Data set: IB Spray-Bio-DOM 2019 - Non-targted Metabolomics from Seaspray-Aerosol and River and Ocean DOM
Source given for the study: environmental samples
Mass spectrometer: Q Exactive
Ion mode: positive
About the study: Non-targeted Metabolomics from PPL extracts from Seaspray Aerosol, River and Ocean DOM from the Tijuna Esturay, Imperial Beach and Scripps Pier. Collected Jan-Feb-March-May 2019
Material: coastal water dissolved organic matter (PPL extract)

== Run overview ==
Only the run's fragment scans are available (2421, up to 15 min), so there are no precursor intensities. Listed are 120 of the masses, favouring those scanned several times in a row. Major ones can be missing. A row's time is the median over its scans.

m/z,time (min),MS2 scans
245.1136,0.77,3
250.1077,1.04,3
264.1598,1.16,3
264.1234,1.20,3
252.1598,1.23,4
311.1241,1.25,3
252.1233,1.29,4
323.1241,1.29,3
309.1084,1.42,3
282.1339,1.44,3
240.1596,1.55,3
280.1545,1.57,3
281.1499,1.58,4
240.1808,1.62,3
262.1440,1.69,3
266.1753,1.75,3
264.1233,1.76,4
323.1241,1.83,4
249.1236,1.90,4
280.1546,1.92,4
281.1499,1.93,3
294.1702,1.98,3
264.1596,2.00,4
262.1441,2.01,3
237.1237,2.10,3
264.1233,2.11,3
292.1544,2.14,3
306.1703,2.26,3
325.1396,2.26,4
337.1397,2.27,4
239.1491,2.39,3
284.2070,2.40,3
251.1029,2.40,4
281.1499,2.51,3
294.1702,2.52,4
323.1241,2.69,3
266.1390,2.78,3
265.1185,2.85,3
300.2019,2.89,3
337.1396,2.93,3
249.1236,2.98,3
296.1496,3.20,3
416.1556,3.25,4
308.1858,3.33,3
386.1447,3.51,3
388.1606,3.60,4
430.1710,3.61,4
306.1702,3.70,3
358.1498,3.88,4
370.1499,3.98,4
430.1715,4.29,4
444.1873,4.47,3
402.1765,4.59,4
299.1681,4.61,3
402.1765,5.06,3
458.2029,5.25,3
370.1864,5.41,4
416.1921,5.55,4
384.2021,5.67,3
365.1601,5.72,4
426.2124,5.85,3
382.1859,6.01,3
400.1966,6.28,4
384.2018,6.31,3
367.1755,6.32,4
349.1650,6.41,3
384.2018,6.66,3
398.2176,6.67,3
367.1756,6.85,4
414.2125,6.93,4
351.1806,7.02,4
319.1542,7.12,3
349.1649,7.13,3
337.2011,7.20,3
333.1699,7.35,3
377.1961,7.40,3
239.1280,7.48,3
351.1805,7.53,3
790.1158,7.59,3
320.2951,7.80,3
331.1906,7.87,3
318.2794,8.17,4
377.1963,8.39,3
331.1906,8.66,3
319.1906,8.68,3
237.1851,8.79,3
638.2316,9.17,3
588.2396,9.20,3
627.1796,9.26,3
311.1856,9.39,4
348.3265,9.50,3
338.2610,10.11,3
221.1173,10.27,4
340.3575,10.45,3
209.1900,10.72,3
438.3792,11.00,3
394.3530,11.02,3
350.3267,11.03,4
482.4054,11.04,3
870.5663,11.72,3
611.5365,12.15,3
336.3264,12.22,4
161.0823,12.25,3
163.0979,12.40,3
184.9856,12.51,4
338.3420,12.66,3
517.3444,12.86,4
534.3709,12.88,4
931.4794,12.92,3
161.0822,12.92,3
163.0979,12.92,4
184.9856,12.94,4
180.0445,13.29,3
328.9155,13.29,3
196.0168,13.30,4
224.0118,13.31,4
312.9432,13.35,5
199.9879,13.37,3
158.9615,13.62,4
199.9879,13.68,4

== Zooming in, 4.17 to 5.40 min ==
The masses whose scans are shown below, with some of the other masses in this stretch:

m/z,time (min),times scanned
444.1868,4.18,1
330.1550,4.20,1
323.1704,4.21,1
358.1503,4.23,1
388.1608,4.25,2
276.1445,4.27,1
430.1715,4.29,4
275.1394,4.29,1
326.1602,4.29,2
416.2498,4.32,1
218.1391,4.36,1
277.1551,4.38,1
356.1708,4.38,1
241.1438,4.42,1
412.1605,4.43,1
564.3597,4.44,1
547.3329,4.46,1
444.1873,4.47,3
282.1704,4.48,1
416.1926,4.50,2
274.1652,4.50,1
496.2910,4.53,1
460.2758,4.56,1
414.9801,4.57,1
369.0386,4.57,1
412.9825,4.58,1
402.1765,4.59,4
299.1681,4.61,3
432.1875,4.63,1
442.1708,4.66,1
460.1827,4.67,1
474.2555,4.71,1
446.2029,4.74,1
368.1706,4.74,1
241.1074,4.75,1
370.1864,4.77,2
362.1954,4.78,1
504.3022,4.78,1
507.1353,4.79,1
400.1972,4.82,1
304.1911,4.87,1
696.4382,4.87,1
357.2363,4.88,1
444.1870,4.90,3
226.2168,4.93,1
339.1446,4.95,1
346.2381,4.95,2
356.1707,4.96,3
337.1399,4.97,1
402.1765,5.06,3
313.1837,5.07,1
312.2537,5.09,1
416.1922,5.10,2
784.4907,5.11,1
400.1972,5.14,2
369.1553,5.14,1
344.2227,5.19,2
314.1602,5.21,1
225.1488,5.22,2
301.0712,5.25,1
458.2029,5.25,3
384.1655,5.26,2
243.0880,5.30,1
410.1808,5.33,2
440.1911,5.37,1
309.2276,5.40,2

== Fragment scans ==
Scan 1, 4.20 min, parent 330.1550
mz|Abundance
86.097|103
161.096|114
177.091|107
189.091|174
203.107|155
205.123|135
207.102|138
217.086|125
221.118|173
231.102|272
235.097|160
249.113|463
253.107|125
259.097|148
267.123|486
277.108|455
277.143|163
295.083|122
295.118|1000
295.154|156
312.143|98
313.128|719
Ion formula C15H24NO7+; adduct and structure open. Estimated probability 1.00.
Fragment ions: m/z 313.128 C15H21O7+ (NH3 lost); m/z 295.118 C15H19O6+ (H2O + NH3 lost); m/z 277.108 C15H17O5+ (2 H2O + NH3 lost); m/z 267.123 C14H19O5+ (CH5NO2 lost); m/z 259.097 C15H15O4+; m/z 253.107 C13H17O5+ (C2H7NO2 lost); m/z 249.113 C14H17O4+; m/z 235.097 C13H15O4+; m/z 231.102 C14H15O3+; m/z 221.118 C13H17O3+; m/z 217.086 C13H13O3+; m/z 207.102 C12H15O3+; m/z 205.123 C13H17O2+; m/z 203.107 C13H15O2+; m/z 189.091 C12H13O2+; m/z 177.091 C11H13O2+; m/z 161.096 C11H13O+

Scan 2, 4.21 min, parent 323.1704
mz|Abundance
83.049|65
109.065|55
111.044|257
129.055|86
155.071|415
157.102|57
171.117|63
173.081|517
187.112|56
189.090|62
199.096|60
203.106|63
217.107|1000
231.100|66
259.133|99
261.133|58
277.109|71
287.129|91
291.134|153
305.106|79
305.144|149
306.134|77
Ion formula C14H27O8+; adduct and structure open. Estimated probability 1.00.
Fragment ions: m/z 261.133 C12H21O6+ (C2H6O2 lost); m/z 217.107 C10H17O5+; m/z 203.106 C13H15O2+; m/z 189.090 C12H13O2+; m/z 187.112 C13H15O+; m/z 173.081 C8H13O4+; m/z 171.117 C13H15+; m/z 157.102 C12H13+; m/z 155.071 C8H11O3+; m/z 129.055 C6H9O3+; m/z 111.044 C6H7O2+; m/z 109.065 C7H9O+; m/z 83.049 C5H7O+

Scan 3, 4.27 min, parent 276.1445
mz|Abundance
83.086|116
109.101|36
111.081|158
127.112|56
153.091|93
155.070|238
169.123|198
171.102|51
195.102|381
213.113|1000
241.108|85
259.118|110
Ion formula C12H22NO6+; adduct and structure open. Estimated probability 1.00.
Fragment ions: m/z 259.118 C12H19O6+ (NH3 lost); m/z 241.108 C12H17O5+ (H2O + NH3 lost); m/z 213.113 C11H17O4+ (CH5NO2 lost); m/z 195.102 C11H15O3+; m/z 171.102 C9H15O3+; m/z 169.123 C10H17O2+; m/z 155.070 C8H11O3+; m/z 153.091 C9H13O2+; m/z 127.112 C8H15O+; m/z 111.081 C7H11O+; m/z 83.086 C6H11+

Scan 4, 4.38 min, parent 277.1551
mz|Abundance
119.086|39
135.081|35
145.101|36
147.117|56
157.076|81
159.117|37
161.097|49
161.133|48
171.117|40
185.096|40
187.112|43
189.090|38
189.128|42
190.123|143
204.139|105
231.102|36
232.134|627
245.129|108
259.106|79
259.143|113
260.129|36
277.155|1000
C15H21N2O3+; most likely C15H20N2O3 as [M+H]+. No structure assigned. Estimated probability 0.86.
Fragment ions: m/z 277.155 precursor; m/z 260.129 C15H18NO3+ (NH3 lost); m/z 245.129 C14H17N2O2+ (CH4O lost); m/z 232.134 C14H18NO2+ (CH3NO lost); m/z 231.102 C14H15O3+ (CH6N2 lost); m/z 204.139 C13H18NO+ (C2H3NO2 lost); m/z 190.123 C12H16NO+ (C3H5NO2 lost); m/z 189.128 C13H17O+ (C2H4N2O2 lost); m/z 189.090 C12H13O2+ (C3H8N2O lost); m/z 187.112 C13H15O+ (C2H6N2O2 lost); m/z 185.096 C13H13O+ (C2H8N2O2 lost); m/z 171.117 C13H15+; m/z 161.133 C12H17+; m/z 161.097 C11H13O+; m/z 159.117 C12H15+; m/z 157.076 C10H9N2+; m/z 147.117 C11H15+; m/z 145.101 C11H13+; m/z 135.081 C9H11O+; m/z 119.086 C9H11+

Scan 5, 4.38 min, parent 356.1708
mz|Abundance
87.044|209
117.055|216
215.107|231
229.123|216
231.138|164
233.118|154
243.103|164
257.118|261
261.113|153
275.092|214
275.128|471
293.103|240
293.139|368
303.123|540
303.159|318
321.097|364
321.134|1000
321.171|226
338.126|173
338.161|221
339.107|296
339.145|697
Ion formula C17H26NO7+; adduct and structure open. Estimated probability 1.00.
Fragment ions: m/z 339.145 C17H23O7+ (NH3 lost); m/z 338.161 C17H24NO6+ (H2O lost); m/z 321.134 C17H21O6+ (H2O + NH3 lost); m/z 303.123 C17H19O5+ (2 H2O + NH3 lost); m/z 293.139 C16H21O5+ (CH5NO2 lost); m/z 293.103 C15H17O6+; m/z 275.128 C16H19O4+; m/z 275.092 C15H15O5+; m/z 261.113 C15H17O4+; m/z 257.118 C16H17O3+; m/z 243.103 C15H15O3+; m/z 233.118 C14H17O3+; m/z 231.138 C15H19O2+; m/z 229.123 C15H17O2+; m/z 215.107 C14H15O2+; m/z 117.055 C5H9O3+; m/z 87.044 C4H7O2+

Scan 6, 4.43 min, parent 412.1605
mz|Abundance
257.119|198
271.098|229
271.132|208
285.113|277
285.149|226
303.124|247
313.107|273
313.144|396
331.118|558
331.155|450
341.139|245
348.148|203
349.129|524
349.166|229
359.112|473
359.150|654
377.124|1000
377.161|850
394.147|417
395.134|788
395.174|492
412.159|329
C19H26NO9+; most likely C19H22O9 as [M+NH4]+. No structure assigned. Estimated probability 0.91.
Fragment ions: m/z 412.159 precursor; m/z 395.134 C19H23O9+ (NH3 lost); m/z 377.124 C19H21O8+ (H2O + NH3 lost); m/z 359.112 C19H19O7+ (2 H2O + NH3 lost); m/z 349.129 C18H21O7+ (CH5NO2 lost); m/z 331.118 C18H19O6+; m/z 313.107 C18H17O5+; m/z 303.124 C17H19O5+; m/z 285.149 C18H21O3+; m/z 285.113 C17H17O4+

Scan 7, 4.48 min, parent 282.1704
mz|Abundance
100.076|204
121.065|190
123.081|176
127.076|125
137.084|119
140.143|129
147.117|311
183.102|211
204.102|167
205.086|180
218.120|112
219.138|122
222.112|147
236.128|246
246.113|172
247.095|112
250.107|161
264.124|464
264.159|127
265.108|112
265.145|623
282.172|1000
Ion formula C15H24NO4+; adduct and structure open. Estimated probability 1.00.
Fragment ions: m/z 282.172 precursor; m/z 264.159 C15H22NO3+ (H2O lost); m/z 236.128 C13H18NO3+ (C2H6O lost); m/z 222.112 C12H16NO3+ (C3H8O lost); m/z 219.138 C14H19O2+ (CH5NO2 lost); m/z 205.086 C12H13O3+; m/z 204.102 C12H14NO2+; m/z 183.102 C10H15O3+ (C5H9NO lost); m/z 147.117 C11H15+; m/z 140.143 C9H18N+; m/z 137.084 C8H11NO+•; m/z 127.076 C7H11O2+; m/z 123.081 C8H11O+; m/z 121.065 C8H9O+; m/z 100.076 C5H10NO+

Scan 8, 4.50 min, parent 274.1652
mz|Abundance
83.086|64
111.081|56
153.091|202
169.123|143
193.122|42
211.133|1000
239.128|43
Ion formula C13H24NO5+; adduct and structure open. Estimated probability 1.00.
Fragment ions: m/z 239.128 C13H19O4+ (H2O + NH3 lost); m/z 211.133 C12H19O3+ (CH5NO2 lost); m/z 193.122 C12H17O2+; m/z 169.123 C10H17O2+; m/z 153.091 C9H13O2+; m/z 111.081 C7H11O+; m/z 83.086 C6H11+

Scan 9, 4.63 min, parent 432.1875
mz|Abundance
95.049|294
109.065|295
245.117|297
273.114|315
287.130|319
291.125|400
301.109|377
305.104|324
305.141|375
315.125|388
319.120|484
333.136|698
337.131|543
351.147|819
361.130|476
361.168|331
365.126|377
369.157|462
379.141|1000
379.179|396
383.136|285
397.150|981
Tentative composition C19H30NO10+. This ion alone may not settle the call.

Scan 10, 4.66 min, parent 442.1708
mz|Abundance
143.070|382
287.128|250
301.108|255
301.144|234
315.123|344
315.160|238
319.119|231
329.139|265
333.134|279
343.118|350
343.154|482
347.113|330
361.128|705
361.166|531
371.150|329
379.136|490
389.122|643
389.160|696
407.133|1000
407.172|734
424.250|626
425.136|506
C20H28NO10+; most likely C20H24O10 as [M+NH4]+. No structure assigned. Estimated probability 0.92.
Fragment ions: m/z 407.133 C20H23O9+ (H2O + NH3 lost); m/z 389.122 C20H21O8+ (2 H2O + NH3 lost); m/z 361.128 C19H21O7+; m/z 347.113 C18H19O7+; m/z 343.118 C19H19O6+; m/z 333.134 C18H21O6+; m/z 329.139 C19H21O5+; m/z 319.119 C17H19O6+; m/z 315.160 C19H23O4+; m/z 315.123 C18H19O5+; m/z 301.144 C18H21O4+; m/z 301.108 C17H17O5+; m/z 287.128 C17H19O4+; m/z 143.070 C7H11O3+

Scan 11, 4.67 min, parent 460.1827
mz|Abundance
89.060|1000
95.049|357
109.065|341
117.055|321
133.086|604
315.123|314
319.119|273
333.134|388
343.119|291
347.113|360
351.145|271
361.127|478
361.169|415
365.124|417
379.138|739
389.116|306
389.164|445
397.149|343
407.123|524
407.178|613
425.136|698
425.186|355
Ion formula C20H30NO11+; adduct and structure open. Estimated probability 0.97.
Fragment ions: m/z 407.178 C17H29NO10+•; m/z 397.149 C19H25O9+ (CH5NO2 lost); m/z 379.138 C19H23O8+; m/z 365.124 C18H21O8+; m/z 351.145 C18H23O7+; m/z 347.113 C18H19O7+; m/z 343.119 C19H19O6+; m/z 333.134 C18H21O6+; m/z 319.119 C17H19O6+; m/z 315.123 C18H19O5+; m/z 133.086 C6H13O3+; m/z 117.055 C5H9O3+; m/z 109.065 C7H9O+; m/z 95.049 C6H7O+; m/z 89.060 C4H9O2+

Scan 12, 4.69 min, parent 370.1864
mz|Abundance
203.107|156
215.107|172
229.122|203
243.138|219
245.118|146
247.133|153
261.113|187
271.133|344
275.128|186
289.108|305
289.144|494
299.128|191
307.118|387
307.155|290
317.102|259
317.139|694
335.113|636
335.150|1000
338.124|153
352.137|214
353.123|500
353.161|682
Ion formula C18H28NO7+; adduct and structure open. Estimated probability 1.00.
Fragment ions: m/z 353.161 C18H25O7+ (NH3 lost); m/z 335.150 C18H23O6+ (H2O + NH3 lost); m/z 317.139 C18H21O5+ (2 H2O + NH3 lost); m/z 307.155 C17H23O5+ (CH5NO2 lost); m/z 307.118 C16H19O6+; m/z 299.128 C18H19O4+; m/z 289.144 C17H21O4+; m/z 289.108 C16H17O5+; m/z 275.128 C16H19O4+; m/z 271.133 C17H19O3+; m/z 261.113 C15H17O4+; m/z 247.133 C15H19O3+; m/z 245.118 C15H17O3+; m/z 243.138 C16H19O2+; m/z 229.122 C15H17O2+; m/z 203.107 C13H15O2+

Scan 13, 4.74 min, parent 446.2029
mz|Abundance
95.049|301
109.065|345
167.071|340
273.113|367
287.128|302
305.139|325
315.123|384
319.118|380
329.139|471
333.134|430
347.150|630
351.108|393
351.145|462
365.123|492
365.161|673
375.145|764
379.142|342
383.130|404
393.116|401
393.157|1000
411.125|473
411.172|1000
Ion formula C20H32NO10+; adduct and structure open. Estimated probability 0.98.
Fragment ions: m/z 375.145 C20H23O7+; m/z 365.161 C19H25O7+; m/z 365.123 C18H21O8+; m/z 351.108 C17H19O8+; m/z 347.150 C19H23O6+; m/z 333.134 C18H21O6+; m/z 329.139 C19H21O5+; m/z 319.118 C17H19O6+; m/z 315.123 C18H19O5+; m/z 305.139 C17H21O5+; m/z 287.128 C17H19O4+; m/z 167.071 C9H11O3+; m/z 109.065 C7H9O+; m/z 95.049 C6H7O+

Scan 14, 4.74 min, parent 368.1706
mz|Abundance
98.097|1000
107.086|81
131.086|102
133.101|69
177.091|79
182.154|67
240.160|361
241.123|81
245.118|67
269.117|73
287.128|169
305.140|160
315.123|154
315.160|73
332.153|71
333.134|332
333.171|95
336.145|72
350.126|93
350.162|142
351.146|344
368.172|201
Ion formula C18H26NO7+; adduct and structure open. Estimated probability 1.00.
Fragment ions: m/z 368.172 precursor; m/z 336.145 C17H22NO6+ (CH4O lost); m/z 333.134 C18H21O6+ (H2O + NH3 lost); m/z 315.123 C18H19O5+ (2 H2O + NH3 lost); m/z 305.140 C17H21O5+ (CH5NO2 lost); m/z 287.128 C17H19O4+; m/z 269.117 C17H17O3+; m/z 245.118 C15H17O3+; m/z 241.123 C16H17O2+; m/z 240.160 C13H22NO3+; m/z 182.154 C11H20NO+; m/z 177.091 C11H13O2+; m/z 133.101 C10H13+; m/z 131.086 C10H11+; m/z 107.086 C8H11+

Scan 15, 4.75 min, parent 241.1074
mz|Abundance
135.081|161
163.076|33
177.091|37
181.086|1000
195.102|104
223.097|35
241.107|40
C12H17O5+; most likely C12H16O5 as [M+H]+. No structure assigned. Estimated probability 0.93.
Fragment ions: m/z 241.107 precursor; m/z 195.102 C11H15O3+ (CH2O2 lost); m/z 181.086 C10H13O3+ (C2H4O2 lost); m/z 135.081 C9H11O+

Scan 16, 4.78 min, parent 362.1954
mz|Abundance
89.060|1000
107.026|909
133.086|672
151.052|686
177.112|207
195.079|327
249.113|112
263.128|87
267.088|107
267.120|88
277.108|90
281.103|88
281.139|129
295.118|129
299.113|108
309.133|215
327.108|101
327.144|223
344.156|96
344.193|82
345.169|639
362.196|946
C14H33ClNO7+; most likely C14H29ClO7 as [M+NH4]+. No structure assigned. Estimated probability 0.90.
Chance of each structure for C14H29ClO7 [M+NH4]+: OCCOCCOCCOCCOCCOCCOCCCl: 43%; something else: 57%
Fragment ions: m/z 362.196 precursor; m/z 345.169 C14H30ClO7+ (NH3 lost); m/z 195.079 C8H16ClO3+; m/z 177.112 C8H17O4+; m/z 151.052 C6H12ClO2+; m/z 133.086 C6H13O3+; m/z 107.026 C4H8ClO+; m/z 89.060 C4H9O2+

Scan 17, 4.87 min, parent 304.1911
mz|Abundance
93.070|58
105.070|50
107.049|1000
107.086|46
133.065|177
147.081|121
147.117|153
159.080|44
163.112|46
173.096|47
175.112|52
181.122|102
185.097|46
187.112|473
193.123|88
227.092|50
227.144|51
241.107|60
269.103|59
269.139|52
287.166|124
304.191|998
Ion formula C18H26NO3+; adduct and structure open. Estimated probability 0.99.
Fragment ions: m/z 304.191 precursor; m/z 227.144 C16H19O+ (C2H7NO2 lost); m/z 193.123 C12H17O2+; m/z 187.112 C13H15O+; m/z 185.097 C13H13O+; m/z 181.122 C11H17O2+; m/z 175.112 C12H15O+; m/z 173.096 C12H13O+; m/z 163.112 C11H15O+; m/z 159.080 C11H11O+; m/z 147.117 C11H15+; m/z 147.081 C10H11O+; m/z 133.065 C9H9O+; m/z 107.086 C8H11+; m/z 107.049 C7H7O+; m/z 105.070 C8H9+; m/z 93.070 C7H9+

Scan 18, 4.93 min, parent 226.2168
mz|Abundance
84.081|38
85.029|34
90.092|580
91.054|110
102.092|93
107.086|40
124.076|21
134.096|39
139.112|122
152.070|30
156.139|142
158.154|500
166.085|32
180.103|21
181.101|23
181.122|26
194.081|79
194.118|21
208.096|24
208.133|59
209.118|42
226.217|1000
Ion formula C14H28NO+; adduct and structure open. Estimated probability 0.93.
Fragment ions: m/z 226.217 precursor; m/z 158.154 C9H20NO+ (C5H8 lost); m/z 156.139 C9H18NO+ (C5H10 lost); m/z 139.112 C9H15O+ (C5H13N lost); m/z 107.086 C8H11+; m/z 102.092 C5H12NO+; m/z 91.054 C7H7+; m/z 90.092 C4H12NO+; m/z 84.081 C5H10N+

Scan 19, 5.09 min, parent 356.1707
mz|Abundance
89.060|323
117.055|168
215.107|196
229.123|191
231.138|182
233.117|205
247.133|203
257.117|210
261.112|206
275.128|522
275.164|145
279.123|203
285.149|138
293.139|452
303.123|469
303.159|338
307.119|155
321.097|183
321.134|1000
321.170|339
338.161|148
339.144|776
Ion formula C17H26NO7+; adduct and structure open. Estimated probability 1.00.
Fragment ions: m/z 339.144 C17H23O7+ (NH3 lost); m/z 338.161 C17H24NO6+ (H2O lost); m/z 321.134 C17H21O6+ (H2O + NH3 lost); m/z 307.119 C16H19O6+; m/z 303.123 C17H19O5+ (2 H2O + NH3 lost); m/z 293.139 C16H21O5+ (CH5NO2 lost); m/z 279.123 C15H19O5+ (C2H7NO2 lost); m/z 275.128 C16H19O4+; m/z 261.112 C15H17O4+; m/z 257.117 C16H17O3+; m/z 247.133 C15H19O3+; m/z 233.117 C14H17O3+; m/z 231.138 C15H19O2+; m/z 229.123 C15H17O2+; m/z 215.107 C14H15O2+; m/z 117.055 C5H9O3+; m/z 89.060 C4H9O2+

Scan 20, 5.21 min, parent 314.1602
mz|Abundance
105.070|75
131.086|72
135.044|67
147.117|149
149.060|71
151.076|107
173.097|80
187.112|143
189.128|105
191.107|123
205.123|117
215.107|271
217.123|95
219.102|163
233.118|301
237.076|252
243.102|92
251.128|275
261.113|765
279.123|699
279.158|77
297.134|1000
Level 3: related to the [M+NH4]+ ion of Ambrosic acid, C=C(C(=O)O)C1CC2(C)C(=O)CCC23OC1CC3C, with +O2 (+31.9898 Da). 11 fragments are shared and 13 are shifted. Likely C15H20O6, observed as [M+NH4]+. The scaffold is a hypothesis.
Fragment ions: m/z 297.134 C15H21O6+ (NH3 lost); m/z 279.123 C15H19O5+ (H2O + NH3 lost); m/z 261.113 C15H17O4+ (2 H2O + NH3 lost); m/z 251.128 C14H19O4+ (CH5NO2 lost); m/z 243.102 C15H15O3+; m/z 233.118 C14H17O3+; m/z 219.102 C13H15O3+; m/z 217.123 C14H17O2+; m/z 215.107 C14H15O2+; m/z 205.123 C13H17O2+; m/z 191.107 C12H15O2+; m/z 187.112 C13H15O+; m/z 173.097 C12H13O+; m/z 151.076 C9H11O2+; m/z 147.117 C11H15+; m/z 131.086 C10H11+; m/z 105.070 C8H9+

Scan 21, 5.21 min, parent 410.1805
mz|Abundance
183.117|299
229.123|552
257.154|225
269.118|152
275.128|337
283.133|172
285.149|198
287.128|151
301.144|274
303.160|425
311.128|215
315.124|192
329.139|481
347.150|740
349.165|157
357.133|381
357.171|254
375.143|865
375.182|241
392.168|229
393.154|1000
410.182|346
C20H28NO8+; most likely C20H24O8 as [M+NH4]+. No structure assigned. Estimated probability 0.96.
Fragment ions: m/z 410.182 precursor; m/z 393.154 C20H25O8+ (NH3 lost); m/z 375.143 C20H23O7+ (H2O + NH3 lost); m/z 357.133 C20H21O6+ (2 H2O + NH3 lost); m/z 349.165 C19H25O6+ (CH3NO2 lost); m/z 347.150 C19H23O6+ (CH5NO2 lost); m/z 329.139 C19H21O5+; m/z 315.124 C18H19O5+; m/z 311.128 C19H19O4+; m/z 303.160 C18H23O4+; m/z 301.144 C18H21O4+; m/z 287.128 C17H19O4+; m/z 285.149 C18H21O3+; m/z 283.133 C18H19O3+; m/z 275.128 C16H19O4+; m/z 269.118 C17H17O3+; m/z 257.154 C17H21O2+; m/z 229.123 C15H17O2+; m/z 183.117 C14H15+

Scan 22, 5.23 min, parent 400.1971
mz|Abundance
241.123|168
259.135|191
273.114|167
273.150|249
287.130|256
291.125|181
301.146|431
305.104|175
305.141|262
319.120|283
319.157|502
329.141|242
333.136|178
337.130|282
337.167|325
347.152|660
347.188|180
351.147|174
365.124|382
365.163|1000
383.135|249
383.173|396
Ion formula C19H30NO8+; adduct and structure open. This scan alone may not settle the call.

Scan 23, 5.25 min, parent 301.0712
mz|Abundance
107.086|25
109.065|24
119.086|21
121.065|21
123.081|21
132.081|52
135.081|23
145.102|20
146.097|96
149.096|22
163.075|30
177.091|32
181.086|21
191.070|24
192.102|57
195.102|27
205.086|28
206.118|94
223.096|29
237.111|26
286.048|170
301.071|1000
Tentative composition C16H13O6+.

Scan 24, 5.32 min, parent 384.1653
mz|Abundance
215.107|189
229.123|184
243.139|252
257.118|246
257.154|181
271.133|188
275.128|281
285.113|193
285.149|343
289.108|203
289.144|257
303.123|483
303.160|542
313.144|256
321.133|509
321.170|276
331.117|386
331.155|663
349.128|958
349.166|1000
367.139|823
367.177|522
C18H26NO8+; most likely C18H22O8 as [M+NH4]+. No structure assigned. Estimated probability 0.97.
Fragment ions: m/z 367.139 C18H23O8+ (NH3 lost); m/z 349.128 C18H21O7+ (H2O + NH3 lost); m/z 331.117 C18H19O6+ (2 H2O + NH3 lost); m/z 321.133 C17H21O6+ (CH5NO2 lost); m/z 303.123 C17H19O5+; m/z 289.144 C17H21O4+ (CH5NO4 lost); m/z 289.108 C16H17O5+; m/z 285.113 C17H17O4+; m/z 275.128 C16H19O4+; m/z 271.133 C17H19O3+; m/z 257.154 C17H21O2+; m/z 257.118 C16H17O3+; m/z 243.139 C16H19O2+; m/z 229.123 C15H17O2+; m/z 215.107 C14H15O2+

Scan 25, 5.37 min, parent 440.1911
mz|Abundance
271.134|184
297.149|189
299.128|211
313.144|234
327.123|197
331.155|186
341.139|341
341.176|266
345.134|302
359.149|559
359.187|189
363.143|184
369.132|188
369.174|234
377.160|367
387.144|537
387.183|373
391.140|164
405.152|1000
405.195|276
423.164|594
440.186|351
C21H30NO9+; most likely C21H26O9 as [M+NH4]+. No structure assigned. Estimated probability 0.97.
Fragment ions: m/z 391.140 C20H23O8+; m/z 387.144 C21H23O7+ (2 H2O + NH3 lost); m/z 377.160 C20H25O7+ (CH5NO2 lost); m/z 363.143 C19H23O7+ (C2H7NO2 lost); m/z 359.149 C20H23O6+; m/z 345.134 C19H21O6+; m/z 341.139 C20H21O5+; m/z 331.155 C19H23O5+; m/z 327.123 C19H19O5+; m/z 313.144 C19H21O4+; m/z 299.128 C18H19O4+; m/z 297.149 C19H21O3+; m/z 271.134 C17H19O3+

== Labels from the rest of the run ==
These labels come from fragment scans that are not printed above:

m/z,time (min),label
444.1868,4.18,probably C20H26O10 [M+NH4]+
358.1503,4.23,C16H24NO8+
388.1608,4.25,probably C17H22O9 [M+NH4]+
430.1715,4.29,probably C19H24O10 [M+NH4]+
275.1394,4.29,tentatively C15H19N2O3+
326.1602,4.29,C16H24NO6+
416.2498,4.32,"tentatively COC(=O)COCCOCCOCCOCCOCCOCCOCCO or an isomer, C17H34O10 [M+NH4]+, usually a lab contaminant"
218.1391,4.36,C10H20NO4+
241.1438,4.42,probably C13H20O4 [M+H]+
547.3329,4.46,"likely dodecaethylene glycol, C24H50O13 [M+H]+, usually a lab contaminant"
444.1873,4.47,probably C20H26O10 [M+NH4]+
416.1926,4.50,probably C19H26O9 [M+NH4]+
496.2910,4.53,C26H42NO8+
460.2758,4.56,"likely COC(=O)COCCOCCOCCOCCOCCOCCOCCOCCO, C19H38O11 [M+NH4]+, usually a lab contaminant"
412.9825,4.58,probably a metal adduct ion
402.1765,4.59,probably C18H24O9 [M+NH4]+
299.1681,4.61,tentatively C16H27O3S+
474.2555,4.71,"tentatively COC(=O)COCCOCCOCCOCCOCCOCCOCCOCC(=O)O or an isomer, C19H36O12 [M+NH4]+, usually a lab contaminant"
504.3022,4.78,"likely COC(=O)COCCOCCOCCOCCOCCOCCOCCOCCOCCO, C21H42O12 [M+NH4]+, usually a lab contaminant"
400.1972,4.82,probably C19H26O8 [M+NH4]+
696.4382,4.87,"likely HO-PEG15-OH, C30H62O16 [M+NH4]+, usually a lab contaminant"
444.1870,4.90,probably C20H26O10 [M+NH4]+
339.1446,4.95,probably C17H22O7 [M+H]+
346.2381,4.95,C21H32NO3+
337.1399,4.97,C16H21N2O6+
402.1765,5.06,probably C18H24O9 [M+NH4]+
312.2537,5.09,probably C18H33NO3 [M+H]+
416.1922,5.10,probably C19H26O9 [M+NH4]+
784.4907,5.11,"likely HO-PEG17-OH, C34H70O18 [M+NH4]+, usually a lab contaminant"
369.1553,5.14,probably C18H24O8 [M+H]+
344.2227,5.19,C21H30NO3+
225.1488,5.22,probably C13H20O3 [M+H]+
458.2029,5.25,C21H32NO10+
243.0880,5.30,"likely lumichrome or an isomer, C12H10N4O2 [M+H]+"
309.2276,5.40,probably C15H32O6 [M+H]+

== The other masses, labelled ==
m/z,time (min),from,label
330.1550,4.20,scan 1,C15H24NO7+
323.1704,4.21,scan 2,C14H27O8+
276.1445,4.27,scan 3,C12H22NO6+
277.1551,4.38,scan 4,probably C15H20N2O3 [M+H]+
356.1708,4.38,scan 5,C17H26NO7+
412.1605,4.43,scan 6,probably C19H22O9 [M+NH4]+
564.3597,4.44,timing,"probably [M+NH4]+ of the molecule that gives 547.3329 (likely dodecaethylene glycol), usually a lab contaminant"
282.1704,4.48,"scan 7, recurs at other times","C15H24NO4+ (perhaps background, or a peak's tail)"
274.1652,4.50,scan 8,C13H24NO5+
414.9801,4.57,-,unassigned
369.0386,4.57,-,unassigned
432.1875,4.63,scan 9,tentatively C19H30NO10+
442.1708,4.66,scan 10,probably C20H24O10 [M+NH4]+
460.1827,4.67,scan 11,C20H30NO11+
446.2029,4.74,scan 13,C20H32NO10+
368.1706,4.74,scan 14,C18H26NO7+
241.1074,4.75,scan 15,probably C12H16O5 [M+H]+
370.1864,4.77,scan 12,C18H28NO7+
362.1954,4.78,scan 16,probably C14H29ClO7 [M+NH4]+
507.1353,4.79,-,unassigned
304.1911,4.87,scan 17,C18H26NO3+
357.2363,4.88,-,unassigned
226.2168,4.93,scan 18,C14H28NO+
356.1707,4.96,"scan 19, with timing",probably [M+NH4]+ of the molecule that gives 339.1446 (C17H22O7)
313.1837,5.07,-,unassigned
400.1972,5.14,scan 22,probably C19H30NO8+
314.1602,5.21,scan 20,probably C15H20O6 [M+NH4]+
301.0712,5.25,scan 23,tentatively C16H13O6+
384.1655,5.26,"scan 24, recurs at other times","probably C18H22O8 [M+NH4]+ (perhaps background, or a peak's tail)"
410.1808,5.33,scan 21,probably C20H24O8 [M+NH4]+
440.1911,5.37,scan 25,probably C21H26O9 [M+NH4]+

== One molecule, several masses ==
- At 4.46 min, 2 masses probably come from one molecule, likely dodecaethylene glycol (C24H50O13), usually a lab contaminant: 547.3329 [M+H]+ and 564.3597 [M+NH4]+.
- At 4.95 min, 2 masses probably come from one molecule, C17H22O7: 339.1446 [M+H]+ and 356.1707 [M+NH4]+.